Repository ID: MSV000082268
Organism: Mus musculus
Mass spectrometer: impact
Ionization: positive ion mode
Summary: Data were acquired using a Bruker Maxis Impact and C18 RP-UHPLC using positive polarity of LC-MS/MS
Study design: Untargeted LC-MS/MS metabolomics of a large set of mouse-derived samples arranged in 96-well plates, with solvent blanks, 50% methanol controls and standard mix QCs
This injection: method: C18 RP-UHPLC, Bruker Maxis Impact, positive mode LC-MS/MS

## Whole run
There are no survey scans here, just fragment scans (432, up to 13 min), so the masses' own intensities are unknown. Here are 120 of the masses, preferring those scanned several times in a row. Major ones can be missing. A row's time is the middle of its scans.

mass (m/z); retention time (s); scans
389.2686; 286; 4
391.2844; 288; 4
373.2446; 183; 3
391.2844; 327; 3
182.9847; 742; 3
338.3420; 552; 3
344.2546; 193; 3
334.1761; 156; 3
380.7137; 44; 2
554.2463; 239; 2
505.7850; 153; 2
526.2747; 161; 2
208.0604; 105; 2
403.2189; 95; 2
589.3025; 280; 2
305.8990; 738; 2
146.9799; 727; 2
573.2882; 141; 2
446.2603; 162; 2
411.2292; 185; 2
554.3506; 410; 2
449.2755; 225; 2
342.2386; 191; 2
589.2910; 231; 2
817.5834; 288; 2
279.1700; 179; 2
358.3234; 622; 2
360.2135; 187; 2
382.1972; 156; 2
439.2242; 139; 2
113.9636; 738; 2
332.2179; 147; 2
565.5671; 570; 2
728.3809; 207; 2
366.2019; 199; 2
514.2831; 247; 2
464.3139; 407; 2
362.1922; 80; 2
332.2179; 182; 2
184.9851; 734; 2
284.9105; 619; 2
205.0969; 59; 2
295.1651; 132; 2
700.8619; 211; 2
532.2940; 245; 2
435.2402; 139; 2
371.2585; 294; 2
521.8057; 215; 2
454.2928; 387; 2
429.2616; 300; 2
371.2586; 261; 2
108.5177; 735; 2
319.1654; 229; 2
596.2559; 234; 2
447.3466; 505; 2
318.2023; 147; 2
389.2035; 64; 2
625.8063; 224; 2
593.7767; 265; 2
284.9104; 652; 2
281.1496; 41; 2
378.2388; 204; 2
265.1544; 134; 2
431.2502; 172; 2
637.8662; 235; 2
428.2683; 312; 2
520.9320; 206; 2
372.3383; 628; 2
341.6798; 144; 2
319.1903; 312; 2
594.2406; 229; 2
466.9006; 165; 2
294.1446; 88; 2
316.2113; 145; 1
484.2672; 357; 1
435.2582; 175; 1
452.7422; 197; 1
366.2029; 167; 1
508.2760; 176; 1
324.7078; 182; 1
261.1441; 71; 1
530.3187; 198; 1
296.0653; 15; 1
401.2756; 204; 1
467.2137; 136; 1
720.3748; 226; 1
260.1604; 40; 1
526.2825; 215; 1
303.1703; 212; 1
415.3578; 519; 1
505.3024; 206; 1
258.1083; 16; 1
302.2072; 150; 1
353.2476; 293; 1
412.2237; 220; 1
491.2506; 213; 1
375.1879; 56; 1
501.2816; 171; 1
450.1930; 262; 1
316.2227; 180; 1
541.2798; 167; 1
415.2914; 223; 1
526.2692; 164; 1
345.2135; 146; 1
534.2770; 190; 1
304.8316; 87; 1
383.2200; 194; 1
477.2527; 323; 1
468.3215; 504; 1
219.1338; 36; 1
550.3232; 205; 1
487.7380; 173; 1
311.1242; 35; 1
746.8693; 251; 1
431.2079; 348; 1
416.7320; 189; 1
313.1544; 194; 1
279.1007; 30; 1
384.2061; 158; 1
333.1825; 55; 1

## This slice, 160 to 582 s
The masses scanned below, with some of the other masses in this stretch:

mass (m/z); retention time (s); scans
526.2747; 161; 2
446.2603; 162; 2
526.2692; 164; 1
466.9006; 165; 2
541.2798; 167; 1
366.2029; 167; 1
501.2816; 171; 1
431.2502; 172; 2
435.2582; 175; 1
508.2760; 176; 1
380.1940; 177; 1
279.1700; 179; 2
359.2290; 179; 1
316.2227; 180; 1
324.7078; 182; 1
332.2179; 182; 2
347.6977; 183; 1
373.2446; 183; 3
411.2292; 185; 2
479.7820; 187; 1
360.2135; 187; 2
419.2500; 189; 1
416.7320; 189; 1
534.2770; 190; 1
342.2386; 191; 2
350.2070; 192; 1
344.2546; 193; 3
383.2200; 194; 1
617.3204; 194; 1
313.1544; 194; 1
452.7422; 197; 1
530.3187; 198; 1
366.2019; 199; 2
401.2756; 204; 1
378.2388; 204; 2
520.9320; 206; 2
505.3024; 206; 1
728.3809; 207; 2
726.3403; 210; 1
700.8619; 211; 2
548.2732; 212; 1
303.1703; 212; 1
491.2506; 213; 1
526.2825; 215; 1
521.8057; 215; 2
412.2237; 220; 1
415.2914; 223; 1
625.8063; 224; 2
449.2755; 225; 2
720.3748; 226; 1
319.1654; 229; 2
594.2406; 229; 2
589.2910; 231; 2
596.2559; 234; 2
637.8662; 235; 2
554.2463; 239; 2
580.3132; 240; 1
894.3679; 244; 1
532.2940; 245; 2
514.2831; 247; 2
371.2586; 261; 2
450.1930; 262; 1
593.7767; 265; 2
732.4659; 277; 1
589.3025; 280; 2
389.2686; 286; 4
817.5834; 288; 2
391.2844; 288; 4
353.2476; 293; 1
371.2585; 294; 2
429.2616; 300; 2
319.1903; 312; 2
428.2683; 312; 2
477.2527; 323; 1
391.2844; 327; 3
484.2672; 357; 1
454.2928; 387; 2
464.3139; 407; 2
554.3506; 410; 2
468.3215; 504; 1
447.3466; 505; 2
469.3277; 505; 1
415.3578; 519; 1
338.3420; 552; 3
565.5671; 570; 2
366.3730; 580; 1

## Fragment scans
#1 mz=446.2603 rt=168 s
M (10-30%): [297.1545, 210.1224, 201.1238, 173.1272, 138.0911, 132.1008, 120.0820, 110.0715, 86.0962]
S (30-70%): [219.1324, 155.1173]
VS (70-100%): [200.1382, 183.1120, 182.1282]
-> C19H36N5O7+; most likely C19H35N5O7 as [M+H]+. No structure assigned.
Assigned peaks: 297.1545: C13H21N4O4+; 210.1224: C10H16N3O2+; 201.1238: C9H17N2O3+; 200.1382: C9H18N3O2+; 183.1120: C9H15N2O2+; 182.1282: C9H16N3O+; 155.1173: C8H15N2O+; 138.0911: C8H12NO+; 132.1008: C6H14NO2+; 110.0715: C5H8N3+; 86.0962: C5H12N+
Possible structures for C19H35N5O7 [M+H]+ (probability): CC(C)CC(NC(=O)C(CO)NC(=O)C(NC(=O)C(N)CCC(N)=O)C(C)C)C(=O)O (in silico) 7%; CCC(C)C(NC(=O)C(CO)NC(=O)C(NC(=O)C(N)CCC(N)=O)C(C)C)C(=O)O (in silico) 4%; not listed 89%

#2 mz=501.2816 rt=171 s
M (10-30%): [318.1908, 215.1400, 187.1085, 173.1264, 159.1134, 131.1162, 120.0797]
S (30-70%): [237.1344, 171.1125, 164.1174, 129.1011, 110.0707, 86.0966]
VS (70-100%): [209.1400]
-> C25H37N6O5+; most likely C25H36N6O5 as [M+H]+. No structure assigned. Class: Polypeptides.
Assigned peaks: 318.1908: C16H24N5O2+; 237.1344: C11H17N4O2+; 209.1400: C10H17N4O+; 171.1125: C8H15N2O2+; 164.1174: C9H14N3+; 159.1134: C7H15N2O2+; 129.1011: C6H13N2O+; 110.0707: C5H8N3+; 86.0966: C5H12N+
Possible structures for C25H36N6O5 [M+H]+ (probability): CC(C)C(NC(=O)C(N)Cc1cnc[nH]1)C(=O)NC(C(=O)NC(Cc1ccccc1)C(=O)O)C(C)C (in silico) 13%; not listed 87%

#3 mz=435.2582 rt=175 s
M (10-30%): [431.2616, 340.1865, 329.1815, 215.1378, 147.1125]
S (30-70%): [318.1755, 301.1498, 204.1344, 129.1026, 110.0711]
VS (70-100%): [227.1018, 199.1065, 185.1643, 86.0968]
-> Fragments with one fitting formula: 147.1125 C6H15N2O2+, 129.1026 C6H13N2O+, 110.0711 C5H8N3+, 86.0968 C5H12N+. Formula: undetermined. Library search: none.

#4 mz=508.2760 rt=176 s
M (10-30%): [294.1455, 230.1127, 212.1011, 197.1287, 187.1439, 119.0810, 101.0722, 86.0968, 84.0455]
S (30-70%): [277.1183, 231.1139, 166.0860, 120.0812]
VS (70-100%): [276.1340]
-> C24H38N5O7+; most likely C24H37N5O7 as [M+H]+. No structure assigned.
Assigned peaks: 277.1183: C14H17N2O4+; 276.1340: C14H18N3O3+; 230.1127: C9H16N3O4+; 197.1287: C10H17N2O2+; 187.1439: C9H19N2O2+; 166.0860: C9H12NO2+; 119.0810: C4H11N2O2+; 86.0968: C5H12N+
Possible structures for C24H37N5O7 [M+H]+ (probability): CCC(C)C(N)C(=O)NC(C(=O)NC(CCC(N)=O)C(=O)NC(Cc1ccccc1)C(=O)O)C(C)O (in silico) 13%; CC(C)CC(N)C(=O)NC(C(=O)NC(CCC(N)=O)C(=O)NC(Cc1ccccc1)C(=O)O)C(C)O (in silico) 4%; not listed 83%

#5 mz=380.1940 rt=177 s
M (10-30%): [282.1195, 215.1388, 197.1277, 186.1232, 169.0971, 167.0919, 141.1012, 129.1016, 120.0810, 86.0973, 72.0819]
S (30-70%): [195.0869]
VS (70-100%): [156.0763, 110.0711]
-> Fragments with one fitting formula: 169.0971 C8H13N2O2+, 156.0763 C6H10N3O2+, 110.0711 C5H8N3+. Formula: undetermined. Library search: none.

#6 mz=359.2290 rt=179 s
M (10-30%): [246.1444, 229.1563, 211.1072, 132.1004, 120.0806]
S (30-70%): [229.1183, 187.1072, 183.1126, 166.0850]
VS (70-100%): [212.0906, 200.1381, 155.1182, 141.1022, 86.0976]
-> Ion formula C16H31N4O5+; adduct and structure open. Class: Polypeptides.
Assigned peaks: 246.1444: C10H20N3O4+; 229.1563: C14H19N3+•; 229.1183: C10H17N2O4+; 212.0906: C10H14NO4+; 211.1072: C10H15N2O3+; 200.1381: C9H18N3O2+; 187.1072: C8H15N2O3+; 183.1126: C9H15N2O2+; 155.1182: C8H15N2O+; 141.1022: C7H13N2O+

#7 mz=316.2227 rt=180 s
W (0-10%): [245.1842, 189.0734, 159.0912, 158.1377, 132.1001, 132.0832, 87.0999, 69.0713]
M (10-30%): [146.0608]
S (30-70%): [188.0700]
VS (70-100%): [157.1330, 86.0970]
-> C15H30N3O4+; most likely C15H29N3O4 as [M+H]+. No structure assigned.
Assigned peaks: 157.1330: C8H17N2O+; 146.0608: C9H8NO+; 86.0970: C5H12N+

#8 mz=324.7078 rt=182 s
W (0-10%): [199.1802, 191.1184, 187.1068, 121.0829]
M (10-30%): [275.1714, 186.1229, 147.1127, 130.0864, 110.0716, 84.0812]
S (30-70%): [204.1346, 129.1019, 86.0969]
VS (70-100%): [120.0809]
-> Fragments with one fitting formula: 86.0969 C5H12N+, 84.0812 C5H10N+. Formula: undetermined. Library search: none.

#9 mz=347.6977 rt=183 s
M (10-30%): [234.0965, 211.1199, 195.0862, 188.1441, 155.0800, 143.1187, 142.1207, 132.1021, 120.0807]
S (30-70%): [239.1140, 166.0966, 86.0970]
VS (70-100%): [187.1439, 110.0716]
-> Fragments with one fitting formula: 132.1021 C6H14NO2+. Formula: undetermined. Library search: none.

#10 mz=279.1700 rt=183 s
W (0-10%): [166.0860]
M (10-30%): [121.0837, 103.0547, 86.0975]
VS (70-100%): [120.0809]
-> Tentatively H-Phe-Leu-OH, CC(C)CC(NC(=O)C(N)Cc1ccccc1)C(=O)O or a related isomer (C15H22N2O3, [M+H]+). Class: Carboxylic acids and derivatives.
Assigned peaks: 103.0547: C8H7+

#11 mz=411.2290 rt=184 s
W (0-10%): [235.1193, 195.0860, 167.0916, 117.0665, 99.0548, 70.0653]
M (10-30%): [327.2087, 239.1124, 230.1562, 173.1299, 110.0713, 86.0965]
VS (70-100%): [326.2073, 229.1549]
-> Fragments with one fitting formula: 99.0548 C4H7N2O+, 86.0965 C5H12N+, 70.0653 C4H8N+. Formula: undetermined. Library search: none.

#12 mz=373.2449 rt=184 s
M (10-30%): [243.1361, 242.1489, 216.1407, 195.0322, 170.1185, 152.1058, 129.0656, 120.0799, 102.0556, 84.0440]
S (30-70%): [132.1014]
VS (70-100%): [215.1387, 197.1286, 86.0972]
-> C17H33N4O5+; most likely C17H32N4O5 as [M+H]+. No structure assigned.
Assigned peaks: 243.1361: C14H17N3O+•; 242.1489: C11H20N3O3+; 215.1387: C10H19N2O3+; 197.1286: C10H17N2O2+; 132.1014: C6H14NO2+; 129.0656: C5H9N2O2+; 102.0556: C4H8NO2+; 86.0972: C5H12N+; 84.0440: C4H6NO+

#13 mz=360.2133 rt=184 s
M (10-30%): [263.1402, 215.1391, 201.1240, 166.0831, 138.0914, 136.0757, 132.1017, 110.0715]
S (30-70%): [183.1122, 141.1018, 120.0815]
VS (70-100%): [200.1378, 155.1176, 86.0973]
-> C16H30N3O6+; most likely C16H29N3O6 as [M+H]+. No structure assigned. Class: Polypeptides.
Assigned peaks: 215.1391: C10H19N2O3+; 201.1240: C9H17N2O3+; 183.1122: C9H15N2O2+; 155.1176: C8H15N2O+; 141.1018: C7H13N2O+; 138.0914: C8H12NO+; 136.0757: C8H10NO+; 132.1017: C6H14NO2+; 110.0715: C5H8N3+; 86.0973: C5H12N+
Possible structures for C16H29N3O6 [M+H]+ (probability): Asp-Leu-Leu, CC(C)CC(NC(=O)C(CC(C)C)NC(=O)C(N)CC(=O)O)C(=O)O 6%; Asp-Ile-Leu, CCC(C)C(NC(=O)C(N)CC(=O)O)C(=O)NC(CC(C)C)C(=O)O 4%; Asp-Ile-Ile, CCC(C)C(NC(=O)C(NC(=O)C(N)CC(=O)O)C(C)CC)C(=O)O 4%; Asp-Leu-Ile, CCC(C)C(NC(=O)C(CC(C)C)NC(=O)C(N)CC(=O)O)C(=O)O 3%; not listed 83%

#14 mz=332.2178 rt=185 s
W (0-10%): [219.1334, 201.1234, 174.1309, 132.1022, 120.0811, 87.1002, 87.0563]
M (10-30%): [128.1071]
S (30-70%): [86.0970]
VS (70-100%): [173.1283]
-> C15H30N3O5+; most likely C15H29N3O5 as [M+H]+. No structure assigned. Class: Carboxylic acids and derivatives.
Assigned peaks: 201.1234: C9H17N2O3+; 173.1283: C8H17N2O2+; 132.1022: C6H14NO2+; 128.1071: C7H14NO+; 86.0970: C5H12N+
Possible structures for C15H29N3O5 [M+H]+ (probability): Ser-Ile-Ile, CCC(C)C(NC(=O)C(NC(=O)C(N)CO)C(C)CC)C(=O)O 16%; Ser-Ile-Leu, CCC(C)C(NC(=O)C(N)CO)C(=O)NC(CC(C)C)C(=O)O 10%; Ser-Leu-Leu, CC(C)CC(NC(=O)C(CC(C)C)NC(=O)C(N)CO)C(=O)O 4%; Ser-Leu-Ile, CCC(C)C(NC(=O)C(CC(C)C)NC(=O)C(N)CO)C(=O)O 4%; not listed 66%

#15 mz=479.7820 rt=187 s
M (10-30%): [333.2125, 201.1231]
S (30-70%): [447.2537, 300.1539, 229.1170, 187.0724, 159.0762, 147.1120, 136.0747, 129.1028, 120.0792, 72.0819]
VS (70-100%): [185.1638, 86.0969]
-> Fragments with one fitting formula: 159.0762 C6H11N2O3+, 147.1120 C6H15N2O2+, 86.0969 C5H12N+. Formula: undetermined. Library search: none.

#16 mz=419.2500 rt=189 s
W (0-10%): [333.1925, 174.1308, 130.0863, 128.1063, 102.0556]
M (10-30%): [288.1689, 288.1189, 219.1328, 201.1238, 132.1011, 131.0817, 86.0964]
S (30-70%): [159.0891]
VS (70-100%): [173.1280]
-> Best ion formula, uncertain: C18H35N4O7+.
Assigned peaks: 333.1925: C17H25N4O3+; 288.1689: C16H22N3O2+; 288.1189: C11H18N3O6+; 219.1328: C9H19N2O4+; 201.1238: C9H17N2O3+; 173.1280: C8H17N2O2+; 132.1011: C6H14NO2+; 131.0817: C5H11N2O2+; 130.0863: C6H12NO2+; 128.1063: C7H14NO+; 102.0556: C4H8NO2+; 86.0964: C5H12N+

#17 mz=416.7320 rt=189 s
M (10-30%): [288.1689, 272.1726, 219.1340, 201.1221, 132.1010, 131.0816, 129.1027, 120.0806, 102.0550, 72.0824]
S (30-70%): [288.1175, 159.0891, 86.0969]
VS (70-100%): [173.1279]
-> Fragments with one fitting formula: 131.0816 C5H11N2O2+, 129.1027 C6H13N2O+, 102.0550 C4H8NO2+, 86.0969 C5H12N+. Formula: undetermined. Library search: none.

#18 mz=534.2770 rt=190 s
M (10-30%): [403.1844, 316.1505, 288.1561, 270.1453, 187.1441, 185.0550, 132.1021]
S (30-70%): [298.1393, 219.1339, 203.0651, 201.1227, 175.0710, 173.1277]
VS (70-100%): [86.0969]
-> C22H40N5O10+; most likely C22H39N5O10 as [M+H]+. No structure assigned.
Assigned peaks: 316.1505: C13H22N3O6+; 298.1393: C13H20N3O5+; 270.1453: C12H20N3O4+; 219.1339: C9H19N2O4+; 203.0651: C7H11N2O5+; 201.1227: C9H17N2O3+; 187.1441: C9H19N2O2+; 185.0550: C7H9N2O4+; 175.0710: C6H11N2O4+; 173.1277: C8H17N2O2+; 132.1021: C6H14NO2+; 86.0969: C5H12N+

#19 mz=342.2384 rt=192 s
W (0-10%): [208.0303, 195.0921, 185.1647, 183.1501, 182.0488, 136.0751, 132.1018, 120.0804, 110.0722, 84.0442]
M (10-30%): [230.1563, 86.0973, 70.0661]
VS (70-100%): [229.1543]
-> C17H32N3O4+; most likely C17H31N3O4 as [M+H]+. No structure assigned. This scan alone may not settle the call.
Assigned peaks: 229.1543: C11H21N2O3+; 185.1647: C10H21N2O+; 86.0973: C5H12N+
Possible structures for C17H31N3O4 [M+H]+ (probability): diprotin A, CCC(C)C(N)C(=O)N1CCCC1C(=O)NC(C(=O)O)C(C)CC 20%; Leu-Pro-Ile, CCC(C)C(NC(=O)C1CCCN1C(=O)C(N)CC(C)C)C(=O)O 7%; Ile-Pro-Leu, CCC(C)C(N)C(=O)N1CCCC1C(=O)NC(CC(C)C)C(=O)O 5%; CCC(C)C(N)C(=O)N1CCCC1C(=O)NC(C(=O)O)C(C)(C)C 5%; not listed 63%

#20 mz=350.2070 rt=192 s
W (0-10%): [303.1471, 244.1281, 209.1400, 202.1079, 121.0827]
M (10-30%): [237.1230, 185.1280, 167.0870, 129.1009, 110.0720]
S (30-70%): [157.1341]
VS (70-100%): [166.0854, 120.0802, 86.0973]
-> Tentatively Ile-Ala-Phe, CCC(C)C(N)C(=O)NC(C)C(=O)NC(Cc1ccccc1)C(=O)O or a related isomer (C18H27N3O4, [M+H]+). Class: Polypeptides.
Assigned peaks: 244.1281: C10H18N3O4+; 237.1230: C12H17N2O3+; 202.1079: C9H16NO4+; 185.1280: C9H17N2O2+; 166.0854: C9H12NO2+; 157.1341: C8H17N2O+

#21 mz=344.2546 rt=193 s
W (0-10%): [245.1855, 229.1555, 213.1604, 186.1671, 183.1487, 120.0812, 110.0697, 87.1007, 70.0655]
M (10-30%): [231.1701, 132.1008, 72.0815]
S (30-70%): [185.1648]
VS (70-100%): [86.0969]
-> C17H34N3O4+; most likely C17H33N3O4 as [M+H]+. No structure assigned. Class: Polypeptides.
Assigned peaks: 231.1701: C11H23N2O3+; 185.1648: C10H21N2O+; 132.1008: C6H14NO2+; 86.0969: C5H12N+; 72.0815: C4H10N+; 70.0655: C4H8N+
Possible structures for C17H33N3O4 [M+H]+ (probability): Val-Ile-Ile, CCC(C)C(NC(=O)C(NC(=O)C(N)C(C)C)C(C)CC)C(=O)O 6%; Val-Ile-Leu, CCC(C)C(NC(=O)C(N)C(C)C)C(=O)NC(CC(C)C)C(=O)O 4%; Val-Leu-Ile, CCC(C)C(NC(=O)C(CC(C)C)NC(=O)C(N)C(C)C)C(=O)O 3%; not listed 87%

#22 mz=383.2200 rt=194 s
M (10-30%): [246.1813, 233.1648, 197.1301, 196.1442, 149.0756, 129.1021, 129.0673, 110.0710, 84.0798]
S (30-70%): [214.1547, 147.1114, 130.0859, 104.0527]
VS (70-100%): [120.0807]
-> Fragments with one fitting formula: 130.0859 C6H12NO2+, 129.1021 C6H13N2O+, 110.0710 C5H8N3+. Formula: undetermined. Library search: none.

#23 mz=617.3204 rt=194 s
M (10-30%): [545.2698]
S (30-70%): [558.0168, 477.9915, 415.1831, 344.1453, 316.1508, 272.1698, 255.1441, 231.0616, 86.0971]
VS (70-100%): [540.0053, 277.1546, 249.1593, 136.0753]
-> Fragments with one fitting formula: 136.0753 C8H10NO+. Formula: undetermined. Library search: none.

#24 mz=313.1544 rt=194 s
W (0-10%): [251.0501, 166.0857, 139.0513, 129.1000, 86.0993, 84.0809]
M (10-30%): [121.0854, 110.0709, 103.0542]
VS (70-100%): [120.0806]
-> Phe-Phe, NC(Cc1ccccc1)C(=O)NC(Cc1ccccc1)C(=O)O or a close isomer (C18H20N2O3, [M+H]+). Class: Carboxylic acids and derivatives.
Assigned peaks: 166.0857: C9H12NO2+; 103.0542: C8H7+; 84.0809: C5H10N+

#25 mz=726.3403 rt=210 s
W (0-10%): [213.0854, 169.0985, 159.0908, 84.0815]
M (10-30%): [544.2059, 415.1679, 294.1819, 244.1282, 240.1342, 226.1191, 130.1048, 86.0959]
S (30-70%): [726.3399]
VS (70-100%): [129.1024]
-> Formula C39H44FN7O6 ([M+H]+), rings plus double bonds: 21. No structure assigned.
Assigned peaks: 726.3399: C39H45FN7O6+ precursor; 244.1282: C10H18N3O4+; 169.0985: C5H14FN2O3+; 159.0908: C10H11N2+; 129.1024: C6H13N2O+; 86.0959: C5H12N+; 84.0815: C5H10N+

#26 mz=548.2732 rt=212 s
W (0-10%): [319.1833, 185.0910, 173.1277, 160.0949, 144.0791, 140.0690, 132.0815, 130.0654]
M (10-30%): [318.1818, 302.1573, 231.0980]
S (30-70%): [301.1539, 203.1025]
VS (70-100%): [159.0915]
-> C26H38N5O8+; most likely C26H37N5O8 as [M+H]+. No structure assigned. Class: Polypeptides.
Assigned peaks: 301.1539: C17H21N2O3+; 231.0980: C9H15N2O5+; 203.1025: C8H15N2O4+; 185.0910: C8H13N2O3+; 173.1277: C8H17N2O2+; 159.0915: C10H11N2+; 130.0654: C9H8N+

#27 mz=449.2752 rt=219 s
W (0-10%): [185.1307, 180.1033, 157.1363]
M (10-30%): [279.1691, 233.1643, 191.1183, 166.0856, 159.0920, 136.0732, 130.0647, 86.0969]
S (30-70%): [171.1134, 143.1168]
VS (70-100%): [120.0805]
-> C23H37N4O5+; most likely C23H36N4O5 as [M+H]+. No structure assigned. Class: Polypeptides.
Assigned peaks: 279.1691: C15H23N2O3+; 233.1643: C14H21N2O+; 191.1183: C11H15N2O+; 171.1134: C8H15N2O2+; 166.0856: C9H12NO2+; 159.0920: C10H11N2+; 143.1168: C7H15N2O+; 130.0647: C9H8N+; 86.0969: C5H12N+

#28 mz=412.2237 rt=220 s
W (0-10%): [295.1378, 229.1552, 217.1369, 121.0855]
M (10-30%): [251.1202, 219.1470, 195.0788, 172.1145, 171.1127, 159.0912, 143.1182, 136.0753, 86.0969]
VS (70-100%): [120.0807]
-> C23H30N3O4+; most likely C23H29N3O4 as [M+H]+. No structure assigned.
Assigned peaks: 229.1552: C11H21N2O3+; 195.0788: C12H9N3+•; 171.1127: C8H15N2O2+; 159.0912: C10H11N2+; 143.1182: C7H15N2O+; 136.0753: C8H10NO+; 86.0969: C5H12N+
Possible structures for C23H29N3O4 [M+H]+ (probability): Val-Phe-Phe, CC(C)C(N)C(=O)NC(Cc1ccccc1)C(=O)NC(Cc1ccccc1)C(=O)O 11%; Phe-Phe-Val, CC(C)C(NC(=O)C(Cc1ccccc1)NC(=O)C(N)Cc1ccccc1)C(=O)O 7%; Phe-Val-Phe, CC(C)C(NC(=O)C(N)Cc1ccccc1)C(=O)NC(Cc1ccccc1)C(=O)O 5%; not listed 77%

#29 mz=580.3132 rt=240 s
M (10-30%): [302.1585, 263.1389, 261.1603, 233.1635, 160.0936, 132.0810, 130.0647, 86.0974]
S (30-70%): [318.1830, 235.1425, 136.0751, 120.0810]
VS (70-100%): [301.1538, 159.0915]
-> C31H42N5O6+; most likely C31H41N5O6 as [M+H]+. No structure assigned. Class: Polypeptides.
Assigned peaks: 301.1538: C17H21N2O3+; 263.1389: C14H19N2O3+; 261.1603: C15H21N2O2+; 235.1425: C11H17N5O+•; 233.1635: C14H21N2O+; 159.0915: C10H11N2+; 136.0751: C8H10NO+; 132.0810: C9H10N+; 130.0647: C9H8N+
Possible structures for C31H41N5O6 [M+H]+ (probability): CC(C)CC(NC(=O)C(Cc1c[nH]c2ccccc12)NC(=O)C(NC(=O)C(N)Cc1ccc(O)cc1)C(C)C)C(=O)O (in silico) 7%; CCC(C)C(NC(=O)C(Cc1c[nH]c2ccccc12)NC(=O)C(NC(=O)C(N)Cc1ccc(O)cc1)C(C)C)C(=O)O (in silico) 4%; not listed 89%

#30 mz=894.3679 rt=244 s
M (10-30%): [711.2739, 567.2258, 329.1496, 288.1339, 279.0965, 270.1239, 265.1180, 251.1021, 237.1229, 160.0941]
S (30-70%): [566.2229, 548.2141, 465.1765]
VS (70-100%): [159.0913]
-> C46H52N7O12+; most likely C46H51N7O12 as [M+H]+. No structure assigned. Class: Polypeptides.
Assigned peaks: 711.2739: C37H39N6O9+; 288.1339: C15H18N3O3+; 279.0965: C13H15N2O5+; 270.1239: C15H16N3O2+; 251.1021: C12H15N2O4+; 237.1229: C12H17N2O3+; 159.0913: C10H11N2+
Possible structures for C46H51N7O12 [M+H]+ (probability): CC(O)C(NC(=O)C(Cc1c[nH]c2ccccc12)NC(=O)C(Cc1ccc(O)cc1)NC(=O)C(N)CC(=O)O)C(=O)NC(Cc1ccc(O)cc1)C(=O)NC(Cc1ccccc1)C(=O)O (in silico) 21%; not listed 79%

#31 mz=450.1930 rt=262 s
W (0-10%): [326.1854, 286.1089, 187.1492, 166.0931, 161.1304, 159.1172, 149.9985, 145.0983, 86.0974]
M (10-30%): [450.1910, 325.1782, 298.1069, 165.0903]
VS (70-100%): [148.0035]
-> C21H33NNaO6S+; most likely C21H33NO6S as [M+Na]+. No structure assigned.
Assigned peaks: 450.1910: C21H33NNaO6S+ precursor; 325.1782: C19H26NaO3+; 298.1069: C12H21NNaO4S+; 286.1089: C11H21NNaO4S+; 165.0903: C10H13O2+; 159.1172: C12H15+; 149.9985: C5H5NNaOS+
Possible structures for C21H33NO6S [M+Na]+ (probability): Cc1c(C)c2c(c(C)c1O)CCC(C)(CCCC(C)C(=O)NCCS(=O)(=O)O)O2 (in silico) 19%; not listed 81%

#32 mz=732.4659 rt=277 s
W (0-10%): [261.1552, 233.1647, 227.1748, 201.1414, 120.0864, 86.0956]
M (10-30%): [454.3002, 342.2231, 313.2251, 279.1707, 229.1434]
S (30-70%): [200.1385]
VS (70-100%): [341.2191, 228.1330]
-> C37H62N7O8+; most likely C37H61N7O8 as [M+H]+. No structure assigned. Class: Carboxylic acids and derivatives.
Assigned peaks: 454.3002: C22H40N5O5+; 279.1707: C15H23N2O3+; 261.1552: C10H21N4O4+; 233.1647: C14H21N2O+; 228.1330: C10H18N3O3+; 227.1748: C12H23N2O2+; 200.1385: C9H18N3O2+; 86.0956: C5H12N+

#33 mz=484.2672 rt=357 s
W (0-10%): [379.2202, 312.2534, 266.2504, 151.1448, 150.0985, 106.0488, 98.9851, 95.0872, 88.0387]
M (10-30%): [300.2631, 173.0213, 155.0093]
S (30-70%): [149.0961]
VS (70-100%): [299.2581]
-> Ion formula C21H43NO9P+; adduct and structure open. Class: Glycerophospholipids.
Assigned peaks: 312.2534: C18H34NO3+; 299.2581: C18H35O3+; 173.0213: C3H10O6P+; 155.0093: C3H8O5P+; 149.0961: C10H13O+; 88.0387: C3H6NO2+

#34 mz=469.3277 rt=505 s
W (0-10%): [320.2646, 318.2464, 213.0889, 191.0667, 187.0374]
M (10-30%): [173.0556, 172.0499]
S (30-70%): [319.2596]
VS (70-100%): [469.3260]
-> C28H46NaO4+; most likely C28H46O4 as [M+Na]+. No structure assigned. Class: Prenol lipids. Another ion of the same compound would help confirm this.
Assigned peaks: 469.3260: C28H46NaO4+ precursor; 319.2596: C19H36NaO2+; 213.0889: C12H14NaO2+; 191.0667: C9H12NaO3+; 172.0499: C9H9NaO2+•

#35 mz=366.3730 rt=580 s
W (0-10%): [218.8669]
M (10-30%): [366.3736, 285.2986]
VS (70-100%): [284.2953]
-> Ion formula C24H48NO+; adduct and structure open.
Assigned peaks: 366.3736: C24H48NO+ precursor; 284.2953: C18H38NO+ (C6H10 lost)
Possible structures for C24H47NO [M+H]+ (probability): N-cyclohexyloctadecanamide, CCCCCCCCCCCCCCCCCC(=O)NC1CCCCC1 22%; N-cyclohexyl-7-ethyl-2-pentylundecanamide, CCCCCC(CCCCC(CC)CCCC)C(=O)NC1CCCCC1 5%; N-(3-ethylcyclobutyl)octadecanamide, CCCCCCCCCCCCCCCCCC(=O)NC1CC(CC)C1 3%; not listed 70%

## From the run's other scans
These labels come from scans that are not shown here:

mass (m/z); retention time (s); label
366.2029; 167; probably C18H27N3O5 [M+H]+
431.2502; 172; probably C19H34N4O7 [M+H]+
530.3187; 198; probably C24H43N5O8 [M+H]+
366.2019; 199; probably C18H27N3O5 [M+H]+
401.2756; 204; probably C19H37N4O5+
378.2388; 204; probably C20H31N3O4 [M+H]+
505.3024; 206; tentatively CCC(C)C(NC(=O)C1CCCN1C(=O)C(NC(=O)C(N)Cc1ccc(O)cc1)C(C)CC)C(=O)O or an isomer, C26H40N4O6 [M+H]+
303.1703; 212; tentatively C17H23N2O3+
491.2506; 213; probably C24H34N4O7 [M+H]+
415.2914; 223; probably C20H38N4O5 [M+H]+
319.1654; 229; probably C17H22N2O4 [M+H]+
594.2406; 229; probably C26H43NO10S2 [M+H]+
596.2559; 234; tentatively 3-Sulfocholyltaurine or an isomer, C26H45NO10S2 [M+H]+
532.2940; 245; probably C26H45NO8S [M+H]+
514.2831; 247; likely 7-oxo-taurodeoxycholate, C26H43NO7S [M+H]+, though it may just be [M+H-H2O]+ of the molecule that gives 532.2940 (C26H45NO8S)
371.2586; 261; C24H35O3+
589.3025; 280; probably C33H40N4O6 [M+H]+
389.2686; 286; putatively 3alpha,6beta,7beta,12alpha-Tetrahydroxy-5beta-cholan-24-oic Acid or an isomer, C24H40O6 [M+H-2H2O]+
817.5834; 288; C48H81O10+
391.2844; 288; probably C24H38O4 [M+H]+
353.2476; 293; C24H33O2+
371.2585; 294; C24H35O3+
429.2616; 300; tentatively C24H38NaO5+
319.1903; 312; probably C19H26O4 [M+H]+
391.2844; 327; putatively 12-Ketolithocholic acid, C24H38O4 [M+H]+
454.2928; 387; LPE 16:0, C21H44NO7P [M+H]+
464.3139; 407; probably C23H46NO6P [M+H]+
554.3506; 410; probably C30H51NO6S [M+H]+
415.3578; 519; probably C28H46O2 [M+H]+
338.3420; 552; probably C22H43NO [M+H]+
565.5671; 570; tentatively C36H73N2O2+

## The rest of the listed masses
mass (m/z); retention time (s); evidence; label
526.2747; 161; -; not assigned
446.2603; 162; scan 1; probably C19H35N5O7 [M+H]+
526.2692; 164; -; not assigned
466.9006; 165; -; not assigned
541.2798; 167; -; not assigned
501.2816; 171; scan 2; probably C25H36N6O5 [M+H]+
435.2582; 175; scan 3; not assigned
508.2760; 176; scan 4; probably C24H37N5O7 [M+H]+
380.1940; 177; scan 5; not assigned
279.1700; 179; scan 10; tentatively H-Phe-Leu-OH or an isomer, C15H22N2O3 [M+H]+
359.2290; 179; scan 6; C16H31N4O5+
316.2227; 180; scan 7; probably C15H29N3O4 [M+H]+
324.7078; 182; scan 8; not assigned
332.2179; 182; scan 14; probably C15H29N3O5 [M+H]+
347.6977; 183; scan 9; not assigned
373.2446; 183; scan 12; probably C17H32N4O5 [M+H]+
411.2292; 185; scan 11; not assigned
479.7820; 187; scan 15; not assigned
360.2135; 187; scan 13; probably C16H29N3O6 [M+H]+
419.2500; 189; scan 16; tentatively C18H35N4O7+
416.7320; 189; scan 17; not assigned
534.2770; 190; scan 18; probably C22H39N5O10 [M+H]+
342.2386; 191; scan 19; probably C17H31N3O4 [M+H]+
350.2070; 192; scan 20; tentatively Ile-Ala-Phe or an isomer, C18H27N3O4 [M+H]+
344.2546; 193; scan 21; probably C17H33N3O4 [M+H]+
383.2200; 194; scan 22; not assigned
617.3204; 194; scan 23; not assigned
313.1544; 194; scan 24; Phe-Phe or an isomer, C18H20N2O3 [M+H]+
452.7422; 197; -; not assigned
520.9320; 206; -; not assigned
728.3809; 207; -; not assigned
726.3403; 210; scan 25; probably C39H44FN7O6 [M+H]+
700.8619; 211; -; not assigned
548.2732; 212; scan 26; probably C26H37N5O8 [M+H]+
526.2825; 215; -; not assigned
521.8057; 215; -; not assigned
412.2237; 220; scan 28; probably C23H29N3O4 [M+H]+
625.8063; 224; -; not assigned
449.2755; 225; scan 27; probably C23H36N4O5 [M+H]+
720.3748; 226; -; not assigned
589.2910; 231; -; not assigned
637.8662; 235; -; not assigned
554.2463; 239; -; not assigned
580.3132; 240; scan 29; probably C31H41N5O6 [M+H]+
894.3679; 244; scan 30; probably C46H51N7O12 [M+H]+
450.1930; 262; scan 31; probably C21H33NO6S [M+Na]+
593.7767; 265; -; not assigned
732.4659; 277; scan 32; probably C37H61N7O8 [M+H]+
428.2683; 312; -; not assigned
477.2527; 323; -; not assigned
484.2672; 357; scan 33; C21H43NO9P+
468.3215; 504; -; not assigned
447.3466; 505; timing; probably [M+H]+ of the molecule that gives 469.3277 (C28H46O4)
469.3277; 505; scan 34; probably C28H46O4 [M+Na]+
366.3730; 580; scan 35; C24H48NO+

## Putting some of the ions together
- At 505 s, 2 masses probably come from one molecule, C28H46O4: 469.3277 [M+Na]+ and 447.3466 [M+H]+.